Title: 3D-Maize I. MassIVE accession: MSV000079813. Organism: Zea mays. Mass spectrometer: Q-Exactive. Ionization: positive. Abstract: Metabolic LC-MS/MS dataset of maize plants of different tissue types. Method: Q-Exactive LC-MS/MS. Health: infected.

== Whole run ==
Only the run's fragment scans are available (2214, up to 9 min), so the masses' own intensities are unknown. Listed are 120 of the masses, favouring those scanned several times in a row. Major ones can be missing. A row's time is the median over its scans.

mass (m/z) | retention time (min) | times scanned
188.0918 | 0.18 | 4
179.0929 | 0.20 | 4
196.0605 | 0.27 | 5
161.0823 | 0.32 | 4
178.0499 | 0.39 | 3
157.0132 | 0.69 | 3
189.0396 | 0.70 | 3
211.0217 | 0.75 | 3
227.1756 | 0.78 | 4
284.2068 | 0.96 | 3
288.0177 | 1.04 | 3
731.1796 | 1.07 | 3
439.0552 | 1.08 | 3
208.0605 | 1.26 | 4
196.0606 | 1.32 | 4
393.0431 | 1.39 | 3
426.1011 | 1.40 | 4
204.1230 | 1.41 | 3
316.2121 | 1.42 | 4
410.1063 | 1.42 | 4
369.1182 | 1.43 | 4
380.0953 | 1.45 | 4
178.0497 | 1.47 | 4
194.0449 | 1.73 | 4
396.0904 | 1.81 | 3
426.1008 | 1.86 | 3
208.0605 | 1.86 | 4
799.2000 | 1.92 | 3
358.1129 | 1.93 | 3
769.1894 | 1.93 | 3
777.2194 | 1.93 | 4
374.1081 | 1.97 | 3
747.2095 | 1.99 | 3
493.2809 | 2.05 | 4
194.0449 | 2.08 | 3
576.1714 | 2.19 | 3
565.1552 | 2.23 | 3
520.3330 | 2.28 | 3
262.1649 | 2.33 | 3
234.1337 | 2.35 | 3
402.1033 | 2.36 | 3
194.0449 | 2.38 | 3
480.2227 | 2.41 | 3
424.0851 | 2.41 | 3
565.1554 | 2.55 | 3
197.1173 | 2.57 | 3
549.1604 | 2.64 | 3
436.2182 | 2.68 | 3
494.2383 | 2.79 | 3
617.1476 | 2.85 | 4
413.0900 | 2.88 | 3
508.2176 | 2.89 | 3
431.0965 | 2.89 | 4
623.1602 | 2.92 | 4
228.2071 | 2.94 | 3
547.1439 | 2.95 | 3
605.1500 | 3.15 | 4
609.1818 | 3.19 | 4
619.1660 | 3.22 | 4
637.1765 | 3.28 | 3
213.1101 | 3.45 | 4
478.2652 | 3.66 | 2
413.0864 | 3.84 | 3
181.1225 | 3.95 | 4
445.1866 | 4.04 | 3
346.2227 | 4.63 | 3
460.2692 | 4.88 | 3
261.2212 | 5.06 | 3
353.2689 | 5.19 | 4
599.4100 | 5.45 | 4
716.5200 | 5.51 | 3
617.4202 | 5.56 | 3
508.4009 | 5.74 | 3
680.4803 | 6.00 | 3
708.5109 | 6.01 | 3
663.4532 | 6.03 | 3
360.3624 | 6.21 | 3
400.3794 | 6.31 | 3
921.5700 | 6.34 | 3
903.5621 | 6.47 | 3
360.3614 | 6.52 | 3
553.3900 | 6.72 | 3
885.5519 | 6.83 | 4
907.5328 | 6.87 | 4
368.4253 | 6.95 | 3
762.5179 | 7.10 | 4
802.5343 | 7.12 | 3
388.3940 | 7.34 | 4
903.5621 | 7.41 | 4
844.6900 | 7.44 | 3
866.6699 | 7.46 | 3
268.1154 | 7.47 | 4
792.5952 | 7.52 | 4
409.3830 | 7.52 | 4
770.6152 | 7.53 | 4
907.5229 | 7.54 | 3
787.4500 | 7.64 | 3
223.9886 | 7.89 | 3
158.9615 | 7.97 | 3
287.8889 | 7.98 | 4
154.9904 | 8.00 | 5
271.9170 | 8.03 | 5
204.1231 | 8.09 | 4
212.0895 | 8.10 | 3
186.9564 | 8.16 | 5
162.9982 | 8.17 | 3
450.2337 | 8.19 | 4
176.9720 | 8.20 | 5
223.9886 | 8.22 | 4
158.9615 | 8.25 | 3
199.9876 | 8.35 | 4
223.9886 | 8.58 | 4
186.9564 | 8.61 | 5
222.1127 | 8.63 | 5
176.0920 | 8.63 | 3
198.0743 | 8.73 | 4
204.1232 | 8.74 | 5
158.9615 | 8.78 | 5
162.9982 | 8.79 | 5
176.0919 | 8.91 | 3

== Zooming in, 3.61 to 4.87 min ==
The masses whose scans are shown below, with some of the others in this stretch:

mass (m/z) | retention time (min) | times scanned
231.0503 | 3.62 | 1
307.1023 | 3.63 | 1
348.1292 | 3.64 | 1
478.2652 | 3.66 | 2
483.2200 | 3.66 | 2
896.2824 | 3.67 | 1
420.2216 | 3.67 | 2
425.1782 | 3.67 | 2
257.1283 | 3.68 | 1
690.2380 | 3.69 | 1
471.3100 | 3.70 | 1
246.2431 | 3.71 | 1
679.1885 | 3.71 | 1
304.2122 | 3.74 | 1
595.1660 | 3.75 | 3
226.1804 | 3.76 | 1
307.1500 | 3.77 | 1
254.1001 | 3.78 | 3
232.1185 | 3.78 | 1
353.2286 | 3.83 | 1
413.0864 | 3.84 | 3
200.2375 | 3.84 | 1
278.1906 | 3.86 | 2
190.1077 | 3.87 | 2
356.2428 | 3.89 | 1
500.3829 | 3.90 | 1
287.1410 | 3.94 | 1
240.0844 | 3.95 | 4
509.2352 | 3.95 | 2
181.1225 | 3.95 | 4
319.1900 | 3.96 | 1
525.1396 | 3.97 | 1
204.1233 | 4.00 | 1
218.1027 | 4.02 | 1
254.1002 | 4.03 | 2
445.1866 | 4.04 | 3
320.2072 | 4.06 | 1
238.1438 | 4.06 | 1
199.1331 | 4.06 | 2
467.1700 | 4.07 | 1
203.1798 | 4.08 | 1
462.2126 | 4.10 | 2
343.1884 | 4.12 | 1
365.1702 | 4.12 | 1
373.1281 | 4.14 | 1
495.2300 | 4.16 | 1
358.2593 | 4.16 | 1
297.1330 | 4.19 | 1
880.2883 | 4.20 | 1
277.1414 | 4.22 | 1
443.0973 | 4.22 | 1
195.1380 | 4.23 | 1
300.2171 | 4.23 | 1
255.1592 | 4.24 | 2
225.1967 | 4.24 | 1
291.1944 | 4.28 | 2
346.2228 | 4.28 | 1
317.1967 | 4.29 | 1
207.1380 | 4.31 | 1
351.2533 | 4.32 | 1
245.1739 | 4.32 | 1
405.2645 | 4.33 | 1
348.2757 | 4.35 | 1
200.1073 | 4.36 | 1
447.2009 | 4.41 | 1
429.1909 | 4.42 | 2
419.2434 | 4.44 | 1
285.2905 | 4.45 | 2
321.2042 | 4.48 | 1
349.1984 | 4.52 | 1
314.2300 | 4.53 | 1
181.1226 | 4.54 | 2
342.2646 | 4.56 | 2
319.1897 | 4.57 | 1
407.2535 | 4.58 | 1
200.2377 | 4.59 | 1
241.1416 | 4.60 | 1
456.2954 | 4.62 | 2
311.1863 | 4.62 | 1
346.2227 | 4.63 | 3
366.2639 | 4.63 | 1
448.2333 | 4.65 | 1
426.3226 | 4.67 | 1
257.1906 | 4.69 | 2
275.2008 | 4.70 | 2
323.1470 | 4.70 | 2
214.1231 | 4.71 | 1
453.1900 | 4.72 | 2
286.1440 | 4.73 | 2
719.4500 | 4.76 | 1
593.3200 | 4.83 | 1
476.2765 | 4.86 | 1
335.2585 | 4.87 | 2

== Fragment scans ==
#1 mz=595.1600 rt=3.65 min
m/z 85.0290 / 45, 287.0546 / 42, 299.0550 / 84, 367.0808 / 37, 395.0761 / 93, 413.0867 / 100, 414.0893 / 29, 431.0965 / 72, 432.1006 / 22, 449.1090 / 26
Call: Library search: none. Tentative formulas, best first: C26H31N2O12S+, score 0.33. Small ions: 85.0290 C4H5O2+.

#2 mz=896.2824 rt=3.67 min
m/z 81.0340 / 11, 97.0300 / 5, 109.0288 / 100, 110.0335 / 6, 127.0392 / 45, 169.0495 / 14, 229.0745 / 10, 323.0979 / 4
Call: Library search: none. No formula scored well. Small ions: 109.0288 C6H5O2+, 81.0340 C5H5O+.

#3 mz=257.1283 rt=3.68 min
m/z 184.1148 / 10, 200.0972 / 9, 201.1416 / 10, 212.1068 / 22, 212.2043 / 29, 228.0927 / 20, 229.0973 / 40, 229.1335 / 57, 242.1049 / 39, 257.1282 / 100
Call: Composition C15H17N2O2+; not identified further. A better scan would help confirm this.
Peak formulas, by exact mass:
  212.1068: C14H14NO+
  229.0973: C13H13N2O2+
  229.1335: C14H17N2O+
  242.1049: C14H14N2O2+•
  257.1282: C15H17N2O2+ (precursor)

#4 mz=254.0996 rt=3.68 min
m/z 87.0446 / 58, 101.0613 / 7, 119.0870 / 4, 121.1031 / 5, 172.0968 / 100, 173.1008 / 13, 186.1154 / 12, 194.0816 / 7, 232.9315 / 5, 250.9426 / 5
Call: C10H17NNaO5+; most likely C10H17NO5 as [M+Na]+. No structure assigned. Another ion of the same compound would help confirm this.
Peak formulas, by exact mass:
  87.0446: C4H7O2+
  172.0968: C8H14NO3+
  194.0816: C10H12NO3+

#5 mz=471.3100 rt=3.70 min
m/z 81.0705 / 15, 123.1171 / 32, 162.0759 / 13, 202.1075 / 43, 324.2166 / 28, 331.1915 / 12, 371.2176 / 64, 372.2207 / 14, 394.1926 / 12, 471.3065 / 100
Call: Best ion formula, uncertain: C24H43N2O7+.
Peak formulas, by exact mass:
  81.0705: C6H9+
  123.1171: C9H15+
  162.0759: C6H12NO4+
  202.1075: C9H16NO4+
  324.2166: C18H30NO4+
  371.2176: C18H31N2O6+
  471.3065: C24H43N2O7+ (precursor)

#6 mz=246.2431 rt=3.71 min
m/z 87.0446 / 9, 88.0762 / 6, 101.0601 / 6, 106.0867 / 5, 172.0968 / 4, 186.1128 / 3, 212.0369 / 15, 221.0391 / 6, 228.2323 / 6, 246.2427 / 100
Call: Composition C14H32NO2+; not identified further.
Peak formulas, by exact mass:
  87.0446: C4H7O2+
  101.0601: C5H9O2+
  228.2323: C14H30NO+
  246.2427: C14H32NO2+ (precursor)

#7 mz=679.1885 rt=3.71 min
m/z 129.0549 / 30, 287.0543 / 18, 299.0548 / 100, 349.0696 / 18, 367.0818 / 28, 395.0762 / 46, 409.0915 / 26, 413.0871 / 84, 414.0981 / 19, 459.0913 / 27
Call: C31H35O17+; most likely C31H34O17 as [M+H]+. No structure assigned.
Peak formulas, by exact mass:
  129.0549: C6H9O3+
  287.0543: C15H11O6+
  299.0548: C16H11O6+
  367.0818: C20H15O7+
  395.0762: C21H15O8+
  409.0915: C22H17O8+
  413.0871: C21H17O9+
  459.0913: C22H19O11+

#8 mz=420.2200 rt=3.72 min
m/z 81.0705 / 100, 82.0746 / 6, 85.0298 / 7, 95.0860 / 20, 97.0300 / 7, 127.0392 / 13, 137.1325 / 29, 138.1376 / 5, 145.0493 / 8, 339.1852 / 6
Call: C19H34NO9+; most likely C19H30O9 as [M+NH4]+. No structure assigned.
Candidates for C19H30O9 [M+NH4]+, with the chance of each:
  C=CC(C)(CCC=C(C)C)OC1OC(COC(=O)CC(=O)O)C(O)C(O)C1O 0.44
  CC(C)=CCCC(C)=CCOC1OC(COC(=O)CC(=O)O)C(O)C(O)C1O 0.33
  not listed 0.23
Peak formulas, by exact mass:
  81.0705: C6H9+
  95.0860: C7H11+
  127.0392: C6H7O3+
  137.1325: C10H17+
  145.0493: C6H9O4+

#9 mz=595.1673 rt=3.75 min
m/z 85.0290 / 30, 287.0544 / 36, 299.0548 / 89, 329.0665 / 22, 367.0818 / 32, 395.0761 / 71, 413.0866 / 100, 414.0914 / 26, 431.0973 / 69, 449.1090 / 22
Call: Composition C27H31O15+; not identified further.
Peak formulas, by exact mass:
  85.0290: C4H5O2+
  287.0544: C15H11O6+
  299.0548: C16H11O6+
  329.0665: C17H13O7+
  367.0818: C20H15O7+
  413.0866: C21H17O9+
  431.0973: C21H19O10+
  449.1090: C21H21O11+

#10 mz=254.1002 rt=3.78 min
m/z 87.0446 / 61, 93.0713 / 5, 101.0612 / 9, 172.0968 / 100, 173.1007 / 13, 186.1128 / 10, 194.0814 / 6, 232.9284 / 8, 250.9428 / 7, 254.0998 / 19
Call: C10H17NNaO5+; most likely C10H17NO5 as [M+Na]+. No structure assigned. Another ion of the same compound would help confirm this.
Peak formulas, by exact mass:
  87.0446: C4H7O2+
  172.0968: C8H14NO3+
  186.1128: C9H16NO3+
  194.0814: C10H12NO3+
  254.0998: C10H17NNaO5+ (precursor)

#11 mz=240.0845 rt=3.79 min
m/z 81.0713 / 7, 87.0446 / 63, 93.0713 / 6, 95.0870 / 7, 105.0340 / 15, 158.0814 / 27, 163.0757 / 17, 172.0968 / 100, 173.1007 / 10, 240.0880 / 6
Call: C9H15NNaO5+; most likely C9H15NO5 as [M+Na]+. No structure assigned. Another ion of the same compound would help confirm this.
Peak formulas, by exact mass:
  87.0446: C4H7O2+
  105.0340: C7H5O+
  158.0814: C7H12NO3+
  172.0968: C8H14NO3+

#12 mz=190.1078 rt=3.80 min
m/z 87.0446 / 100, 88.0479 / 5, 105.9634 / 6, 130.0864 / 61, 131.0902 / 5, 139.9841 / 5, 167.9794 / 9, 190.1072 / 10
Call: Composition C8H16NO4+; not identified further. Likely class: Carboxylic acids and derivatives.
Peak formulas, by exact mass:
  87.0446: C4H7O2+
  130.0864: C6H12NO2+
  190.1072: C8H16NO4+ (precursor)

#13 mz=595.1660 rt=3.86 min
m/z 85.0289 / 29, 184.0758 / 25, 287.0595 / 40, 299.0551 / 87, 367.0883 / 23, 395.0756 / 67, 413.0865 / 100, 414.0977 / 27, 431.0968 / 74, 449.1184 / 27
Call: Composition C27H31O15+; not identified further.
Peak formulas, by exact mass:
  85.0289: C4H5O2+
  299.0551: C16H11O6+
  367.0883: C13H19O12+
  413.0865: C21H17O9+
  414.0977: C21H18O9+•
  431.0968: C21H19O10+

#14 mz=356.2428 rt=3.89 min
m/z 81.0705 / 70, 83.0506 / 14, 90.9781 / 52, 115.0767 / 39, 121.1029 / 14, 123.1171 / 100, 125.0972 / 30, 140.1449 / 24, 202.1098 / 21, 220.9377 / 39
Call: Composition C19H34NO5+; not identified further.

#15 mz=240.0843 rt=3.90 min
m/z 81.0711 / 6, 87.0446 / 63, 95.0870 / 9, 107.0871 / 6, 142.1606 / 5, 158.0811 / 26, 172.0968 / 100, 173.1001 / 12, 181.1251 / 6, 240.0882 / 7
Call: C9H15NNaO5+; most likely C9H15NO5 as [M+Na]+. No structure assigned. Another ion of the same compound would help confirm this.
Peak formulas, by exact mass:
  87.0446: C4H7O2+
  158.0811: C7H12NO3+
  172.0968: C8H14NO3+

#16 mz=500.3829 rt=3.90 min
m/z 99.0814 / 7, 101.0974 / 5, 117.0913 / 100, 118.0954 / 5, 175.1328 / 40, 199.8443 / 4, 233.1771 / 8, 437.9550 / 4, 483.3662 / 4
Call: [M+NH4]+ of C24H50O9, probably PPG (8), CC(O)COC(C)COC(C)COC(C)COC(C)COC(C)COC(C)COC(C)CO.
Candidates for C24H50O9 [M+NH4]+, with the chance of each:
  PPG (8), CC(O)COC(C)COC(C)COC(C)COC(C)COC(C)COC(C)COC(C)CO 0.75
  OCCCOCCCOCCCOCCCOCCCOCCCOCCCOCCCO 0.05
  CC(O)COC(C)COC(C)COC(C)COCC(C)OCC(C)OCC(C)OCC(C)O 0.04
  not listed 0.16
Peak formulas, by exact mass:
  99.0814: C6H11O+
  117.0913: C6H13O2+
  175.1328: C9H19O3+

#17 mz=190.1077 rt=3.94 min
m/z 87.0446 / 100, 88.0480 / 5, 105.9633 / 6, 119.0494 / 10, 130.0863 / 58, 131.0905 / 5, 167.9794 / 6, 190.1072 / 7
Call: Composition C8H16NO4+; not identified further. Likely class: Carboxylic acids and derivatives.
Peak formulas, by exact mass:
  87.0446: C4H7O2+
  119.0494: C8H7O+
  130.0863: C6H12NO2+
  190.1072: C8H16NO4+ (precursor)

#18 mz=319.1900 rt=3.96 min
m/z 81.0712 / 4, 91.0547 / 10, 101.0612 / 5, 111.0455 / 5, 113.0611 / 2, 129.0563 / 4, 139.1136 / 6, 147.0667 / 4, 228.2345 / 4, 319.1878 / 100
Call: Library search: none. No formula scored well. Small ions: 91.0547 C7H7+.

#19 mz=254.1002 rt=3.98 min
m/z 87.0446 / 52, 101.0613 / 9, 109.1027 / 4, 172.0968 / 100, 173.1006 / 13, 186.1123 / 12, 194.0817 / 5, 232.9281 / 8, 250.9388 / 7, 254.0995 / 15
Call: C10H17NNaO5+; most likely C10H17NO5 as [M+Na]+. No structure assigned. Likely class: Carboxylic acids and derivatives. Another ion of the same compound would help confirm this.
Peak formulas, by exact mass:
  87.0446: C4H7O2+
  172.0968: C8H14NO3+
  186.1123: C9H16NO3+
  194.0817: C10H12NO3+
  254.0995: C10H17NNaO5+ (precursor)

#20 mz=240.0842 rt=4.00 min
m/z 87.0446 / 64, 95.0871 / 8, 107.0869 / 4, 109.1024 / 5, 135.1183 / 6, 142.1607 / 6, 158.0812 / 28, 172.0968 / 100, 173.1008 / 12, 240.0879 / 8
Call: C9H15NNaO5+; most likely C9H15NO5 as [M+Na]+. No structure assigned. Another ion of the same compound would help confirm this.
Peak formulas, by exact mass:
  87.0446: C4H7O2+
  109.1024: C8H13+
  158.0812: C7H12NO3+
  172.0968: C8H14NO3+

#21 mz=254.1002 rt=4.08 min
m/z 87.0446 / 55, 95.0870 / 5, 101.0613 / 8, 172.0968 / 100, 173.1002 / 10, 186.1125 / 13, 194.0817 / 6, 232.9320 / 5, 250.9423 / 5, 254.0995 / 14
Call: C10H17NNaO5+; most likely C10H17NO5 as [M+Na]+. No structure assigned. Another ion of the same compound would help confirm this.
Peak formulas, by exact mass:
  87.0446: C4H7O2+
  172.0968: C8H14NO3+
  186.1125: C9H16NO3+
  194.0817: C10H12NO3+
  254.0995: C10H17NNaO5+ (precursor)

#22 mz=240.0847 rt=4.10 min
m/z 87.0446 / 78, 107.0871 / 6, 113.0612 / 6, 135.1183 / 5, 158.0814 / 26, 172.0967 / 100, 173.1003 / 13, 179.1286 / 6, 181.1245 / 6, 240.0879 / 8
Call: C9H15NNaO5+; most likely C9H15NO5 as [M+Na]+. No structure assigned. Likely class: Carboxylic acids and derivatives. Another ion of the same compound would help confirm this.
Peak formulas, by exact mass:
  87.0446: C4H7O2+
  158.0814: C7H12NO3+
  172.0967: C8H14NO3+

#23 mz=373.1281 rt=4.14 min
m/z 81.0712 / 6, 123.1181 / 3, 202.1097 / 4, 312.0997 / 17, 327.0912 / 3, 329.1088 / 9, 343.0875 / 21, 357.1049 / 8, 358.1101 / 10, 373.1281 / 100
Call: C20H21O7+; most likely C20H20O7 as [M+H]+. No structure assigned.

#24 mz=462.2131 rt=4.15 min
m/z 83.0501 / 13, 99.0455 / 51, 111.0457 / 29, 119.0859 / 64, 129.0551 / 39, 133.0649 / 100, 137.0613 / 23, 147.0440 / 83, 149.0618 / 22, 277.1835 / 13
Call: C24H32NO8+; most likely C24H28O8 as [M+NH4]+. No structure assigned.
Peak formulas, by exact mass:
  83.0501: C5H7O+
  119.0859: C9H11+
  129.0551: C6H9O3+
  133.0649: C9H9O+
  147.0440: C9H7O2+
  277.1835: C20H23N+•

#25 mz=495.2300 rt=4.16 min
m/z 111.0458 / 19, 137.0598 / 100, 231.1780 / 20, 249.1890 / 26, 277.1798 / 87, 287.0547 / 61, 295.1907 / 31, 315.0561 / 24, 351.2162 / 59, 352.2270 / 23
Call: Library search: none. No formula scored well.

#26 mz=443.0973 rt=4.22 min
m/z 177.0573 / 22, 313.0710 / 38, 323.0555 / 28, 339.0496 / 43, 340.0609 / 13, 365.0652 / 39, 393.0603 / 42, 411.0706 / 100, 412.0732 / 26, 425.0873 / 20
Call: C22H19O10+; most likely C22H18O10 as [M+H]+. No structure assigned.
Peak formulas, by exact mass:
  313.0710: C17H13O6+
  323.0555: C18H11O6+
  339.0496: C18H11O7+
  365.0652: C20H13O7+
  393.0603: C21H13O8+
  411.0706: C21H15O9+
  425.0873: C22H17O9+

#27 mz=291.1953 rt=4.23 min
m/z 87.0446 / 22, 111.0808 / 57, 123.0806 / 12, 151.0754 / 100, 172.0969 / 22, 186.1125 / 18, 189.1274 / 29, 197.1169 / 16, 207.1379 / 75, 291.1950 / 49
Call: Composition C18H27O3+; not identified further. Another ion of the same compound would help confirm this.
Peak formulas, by exact mass:
  87.0446: C4H7O2+
  111.0808: C7H11O+
  123.0806: C8H11O+
  151.0754: C9H11O2+
  189.1274: C13H17O+
  197.1169: C11H17O3+
  207.1379: C13H19O2+
  291.1950: C18H27O3+ (precursor)

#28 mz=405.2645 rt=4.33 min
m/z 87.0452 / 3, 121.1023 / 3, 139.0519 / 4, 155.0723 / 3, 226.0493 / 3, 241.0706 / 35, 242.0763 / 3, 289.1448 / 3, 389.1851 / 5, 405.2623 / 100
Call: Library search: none. No formula scored well. Small ions: 121.1023 C9H13+.

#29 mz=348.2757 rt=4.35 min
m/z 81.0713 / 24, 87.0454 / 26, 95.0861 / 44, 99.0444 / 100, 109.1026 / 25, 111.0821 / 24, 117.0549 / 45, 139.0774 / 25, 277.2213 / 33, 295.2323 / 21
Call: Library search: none. No formula scored well. Small ions: 117.0549 C5H9O3+, 99.0444 C5H7O2+, 95.0861 C7H11+.

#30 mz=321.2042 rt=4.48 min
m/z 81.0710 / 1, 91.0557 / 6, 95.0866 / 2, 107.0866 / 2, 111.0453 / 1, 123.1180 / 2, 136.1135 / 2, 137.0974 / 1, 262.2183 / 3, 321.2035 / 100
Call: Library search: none. No formula scored well. Small ions: 123.1180 C9H15+, 107.0866 C8H11+, 95.0866 C7H11+.

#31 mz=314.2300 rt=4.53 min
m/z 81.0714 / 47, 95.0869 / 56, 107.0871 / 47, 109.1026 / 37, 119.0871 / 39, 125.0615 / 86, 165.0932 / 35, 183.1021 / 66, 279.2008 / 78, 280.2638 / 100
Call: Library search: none. No formula scored well.

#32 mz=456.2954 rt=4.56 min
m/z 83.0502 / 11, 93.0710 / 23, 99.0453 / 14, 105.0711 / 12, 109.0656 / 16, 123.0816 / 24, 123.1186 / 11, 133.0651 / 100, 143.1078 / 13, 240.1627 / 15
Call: Best ion formula, uncertain: C24H42NO7+.
Peak formulas, by exact mass:
  83.0502: C5H7O+
  93.0710: C7H9+
  105.0711: C8H9+
  109.0656: C7H9O+
  123.0816: C8H11O+
  133.0651: C9H9O+
  143.1078: C8H15O2+

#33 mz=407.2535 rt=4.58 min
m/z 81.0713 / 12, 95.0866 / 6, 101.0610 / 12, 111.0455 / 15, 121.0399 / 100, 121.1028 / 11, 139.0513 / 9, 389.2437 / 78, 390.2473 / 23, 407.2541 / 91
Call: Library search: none. No formula scored well. Losses from the precursor: H2O to 389.2437. Small ions: 95.0866 C7H11+.

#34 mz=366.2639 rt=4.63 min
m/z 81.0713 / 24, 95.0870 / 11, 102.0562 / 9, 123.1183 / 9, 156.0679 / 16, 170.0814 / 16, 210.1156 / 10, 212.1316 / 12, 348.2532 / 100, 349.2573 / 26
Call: Best ion formula, uncertain: C21H36NO4+. The call may need more than this one scan.
Peak formulas, by exact mass:
  102.0562: C4H8NO2+
  170.0814: C8H12NO3+
  348.2532: C21H34NO3+

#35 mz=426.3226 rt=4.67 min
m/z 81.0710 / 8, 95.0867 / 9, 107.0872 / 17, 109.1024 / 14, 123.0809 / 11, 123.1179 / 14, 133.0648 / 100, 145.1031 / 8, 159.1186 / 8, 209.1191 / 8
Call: Best ion formula, uncertain: C24H44NO5+.
Peak formulas, by exact mass:
  81.0710: C6H9+
  95.0867: C7H11+
  109.1024: C8H13+
  123.0809: C8H11O+
  123.1179: C9H15+
  133.0648: C9H9O+

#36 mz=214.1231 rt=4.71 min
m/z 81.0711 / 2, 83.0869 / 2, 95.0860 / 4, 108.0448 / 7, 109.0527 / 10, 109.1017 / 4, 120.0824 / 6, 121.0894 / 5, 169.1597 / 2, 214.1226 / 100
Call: C14H16NO+; most likely C14H15NO as [M+H]+. No structure assigned.
Peak formulas, by exact mass:
  81.0711: C6H9+
  95.0860: C7H11+
  108.0448: C6H6NO+
  109.0527: C6H7NO+•
  109.1017: C8H13+
  121.0894: C8H11N+•
  214.1226: C14H16NO+ (precursor)

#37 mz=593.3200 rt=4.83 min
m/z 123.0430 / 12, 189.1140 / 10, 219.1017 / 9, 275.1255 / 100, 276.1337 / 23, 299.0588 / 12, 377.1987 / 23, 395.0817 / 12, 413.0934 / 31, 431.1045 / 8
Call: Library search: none. No formula scored well.

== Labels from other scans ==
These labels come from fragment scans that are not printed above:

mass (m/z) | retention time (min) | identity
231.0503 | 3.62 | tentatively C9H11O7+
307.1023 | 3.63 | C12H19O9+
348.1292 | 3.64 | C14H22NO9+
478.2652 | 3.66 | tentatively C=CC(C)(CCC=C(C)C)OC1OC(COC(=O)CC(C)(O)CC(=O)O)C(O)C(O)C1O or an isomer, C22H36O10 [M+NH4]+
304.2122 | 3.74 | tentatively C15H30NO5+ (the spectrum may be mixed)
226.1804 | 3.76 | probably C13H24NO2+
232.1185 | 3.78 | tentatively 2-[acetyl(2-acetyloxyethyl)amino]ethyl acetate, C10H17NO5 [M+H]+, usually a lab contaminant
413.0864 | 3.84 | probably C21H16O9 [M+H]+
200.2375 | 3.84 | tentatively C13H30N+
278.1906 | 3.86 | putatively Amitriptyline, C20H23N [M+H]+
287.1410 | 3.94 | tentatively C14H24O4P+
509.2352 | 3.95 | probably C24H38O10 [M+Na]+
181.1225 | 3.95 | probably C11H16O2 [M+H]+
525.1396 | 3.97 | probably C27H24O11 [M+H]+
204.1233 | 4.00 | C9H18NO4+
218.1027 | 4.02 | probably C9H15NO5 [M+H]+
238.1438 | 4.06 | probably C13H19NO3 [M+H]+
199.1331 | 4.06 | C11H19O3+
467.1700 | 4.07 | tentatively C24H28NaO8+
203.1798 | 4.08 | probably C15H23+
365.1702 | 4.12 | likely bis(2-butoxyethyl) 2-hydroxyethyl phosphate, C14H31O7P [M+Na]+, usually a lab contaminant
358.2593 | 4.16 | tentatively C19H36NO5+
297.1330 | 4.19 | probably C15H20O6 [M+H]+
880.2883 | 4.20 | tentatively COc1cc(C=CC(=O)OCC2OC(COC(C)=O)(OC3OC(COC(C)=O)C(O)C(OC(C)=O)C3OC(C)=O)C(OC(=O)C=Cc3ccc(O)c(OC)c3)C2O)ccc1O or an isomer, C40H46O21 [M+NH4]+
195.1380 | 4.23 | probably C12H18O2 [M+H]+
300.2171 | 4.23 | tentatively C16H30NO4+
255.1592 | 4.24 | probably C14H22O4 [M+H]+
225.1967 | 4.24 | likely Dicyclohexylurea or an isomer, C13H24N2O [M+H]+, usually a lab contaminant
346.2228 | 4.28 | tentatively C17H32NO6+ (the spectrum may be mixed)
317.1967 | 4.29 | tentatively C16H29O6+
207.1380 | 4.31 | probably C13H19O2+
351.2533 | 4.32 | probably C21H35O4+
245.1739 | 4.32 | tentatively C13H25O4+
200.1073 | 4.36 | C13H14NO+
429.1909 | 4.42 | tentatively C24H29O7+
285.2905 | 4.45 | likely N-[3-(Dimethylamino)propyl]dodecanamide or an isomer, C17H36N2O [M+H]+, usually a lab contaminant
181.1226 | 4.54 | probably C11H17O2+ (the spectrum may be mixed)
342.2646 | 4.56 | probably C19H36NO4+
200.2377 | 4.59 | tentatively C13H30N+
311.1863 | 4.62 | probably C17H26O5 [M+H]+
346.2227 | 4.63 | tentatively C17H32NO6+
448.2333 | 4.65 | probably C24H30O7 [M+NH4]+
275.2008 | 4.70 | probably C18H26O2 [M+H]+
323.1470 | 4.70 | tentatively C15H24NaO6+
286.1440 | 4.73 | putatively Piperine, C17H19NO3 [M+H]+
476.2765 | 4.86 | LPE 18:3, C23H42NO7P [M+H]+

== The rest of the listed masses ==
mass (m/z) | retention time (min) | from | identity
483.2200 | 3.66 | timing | probably [M+Na]+ of the molecule that gives 478.2652 (C22H36O10)
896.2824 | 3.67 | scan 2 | unassigned
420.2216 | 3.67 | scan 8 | probably C19H30O9 [M+NH4]+
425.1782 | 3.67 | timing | probably [M+Na]+ of the molecule that gives 420.2216 (C19H30O9)
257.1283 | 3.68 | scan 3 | probably C15H17N2O2+
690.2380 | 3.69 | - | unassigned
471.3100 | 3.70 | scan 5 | tentatively C24H43N2O7+
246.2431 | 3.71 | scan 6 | C14H32NO2+
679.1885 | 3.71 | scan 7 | probably C31H34O17 [M+H]+
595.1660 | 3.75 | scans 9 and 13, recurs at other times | C27H31O15+ (perhaps background, or a peak's tail)
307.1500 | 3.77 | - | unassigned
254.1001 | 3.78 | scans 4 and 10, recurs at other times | probably C10H17NO5 [M+Na]+ (perhaps background, or a peak's tail)
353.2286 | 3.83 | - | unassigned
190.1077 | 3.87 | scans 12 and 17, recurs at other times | C8H16NO4+ (perhaps background, or a peak's tail)
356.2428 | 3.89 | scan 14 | probably C19H34NO5+
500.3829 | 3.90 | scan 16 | likely PPG (8), C24H50O9 [M+NH4]+, usually a lab contaminant
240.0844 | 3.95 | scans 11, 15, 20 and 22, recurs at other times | probably C9H15NO5 [M+Na]+ (perhaps background, or a peak's tail)
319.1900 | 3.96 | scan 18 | unassigned
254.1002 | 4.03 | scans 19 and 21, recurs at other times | probably C10H17NO5 [M+Na]+ (perhaps background, or a peak's tail)
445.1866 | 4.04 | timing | probably [M+H]+ of the molecule that gives 462.2126 (C24H28O8)
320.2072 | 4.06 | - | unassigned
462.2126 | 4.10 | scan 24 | probably C24H28O8 [M+NH4]+
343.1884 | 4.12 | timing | probably [M+H]+ of the molecule that gives 365.1702 (likely bis(2-butoxyethyl) 2-hydroxyethyl phosphate), usually a lab contaminant
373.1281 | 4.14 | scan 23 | probably C20H20O7 [M+H]+
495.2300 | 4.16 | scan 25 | unassigned
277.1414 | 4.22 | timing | probably [M+Na]+ of the molecule that gives 255.1592 (C14H22O4)
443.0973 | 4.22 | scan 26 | probably C22H18O10 [M+H]+
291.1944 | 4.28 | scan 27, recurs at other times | probably C18H27O3+ (perhaps background, or a peak's tail)
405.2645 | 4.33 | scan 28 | unassigned
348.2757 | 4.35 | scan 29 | unassigned
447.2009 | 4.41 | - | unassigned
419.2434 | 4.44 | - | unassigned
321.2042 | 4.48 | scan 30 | unassigned
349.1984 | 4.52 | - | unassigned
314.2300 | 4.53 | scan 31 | unassigned
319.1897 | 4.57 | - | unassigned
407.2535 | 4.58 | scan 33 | unassigned
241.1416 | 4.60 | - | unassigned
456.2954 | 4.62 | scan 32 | tentatively C24H42NO7+
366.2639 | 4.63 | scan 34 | tentatively C21H36NO4+
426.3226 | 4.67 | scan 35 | tentatively C24H44NO5+
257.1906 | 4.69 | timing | probably [M+H-H2O]+ of the molecule that gives 275.2008 (C18H26O2)
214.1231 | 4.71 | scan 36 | probably C14H15NO [M+H]+
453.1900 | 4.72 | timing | probably [M+Na]+ of the molecule that gives 448.2333 (C24H30O7)
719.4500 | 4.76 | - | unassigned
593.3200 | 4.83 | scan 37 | unassigned
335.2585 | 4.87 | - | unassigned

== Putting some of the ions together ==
- At 3.66 min, 2 masses probably come from one molecule, tentatively C=CC(C)(CCC=C(C)C)OC1OC(COC(=O)CC(C)(O)CC(=O)O)C(O)C(O)C1O or an isomer (C22H36O10): 478.2652 [M+NH4]+ and 483.2200 [M+Na]+.
- At 3.67 min, 2 masses probably come from one molecule, C19H30O9: 420.2216 [M+NH4]+ and 425.1782 [M+Na]+.
- At 4.10 min, 2 masses probably come from one molecule, C24H28O8: 462.2126 [M+NH4]+ and 445.1866 [M+H]+.
- At 4.12 min, 2 masses probably come from one molecule, likely bis(2-butoxyethyl) 2-hydroxyethyl phosphate (C14H31O7P), usually a lab contaminant: 365.1702 [M+Na]+ and 343.1884 [M+H]+.
- At 4.24 min, 2 masses probably come from one molecule, C14H22O4: 255.1592 [M+H]+ and 277.1414 [M+Na]+.
- At 4.65 min, 2 masses probably come from one molecule, C24H30O7: 448.2333 [M+NH4]+ and 453.1900 [M+Na]+.
- At 4.70 min, 2 masses probably come from one molecule, C18H26O2: 275.2008 [M+H]+ and 257.1906 [M+H-H2O]+.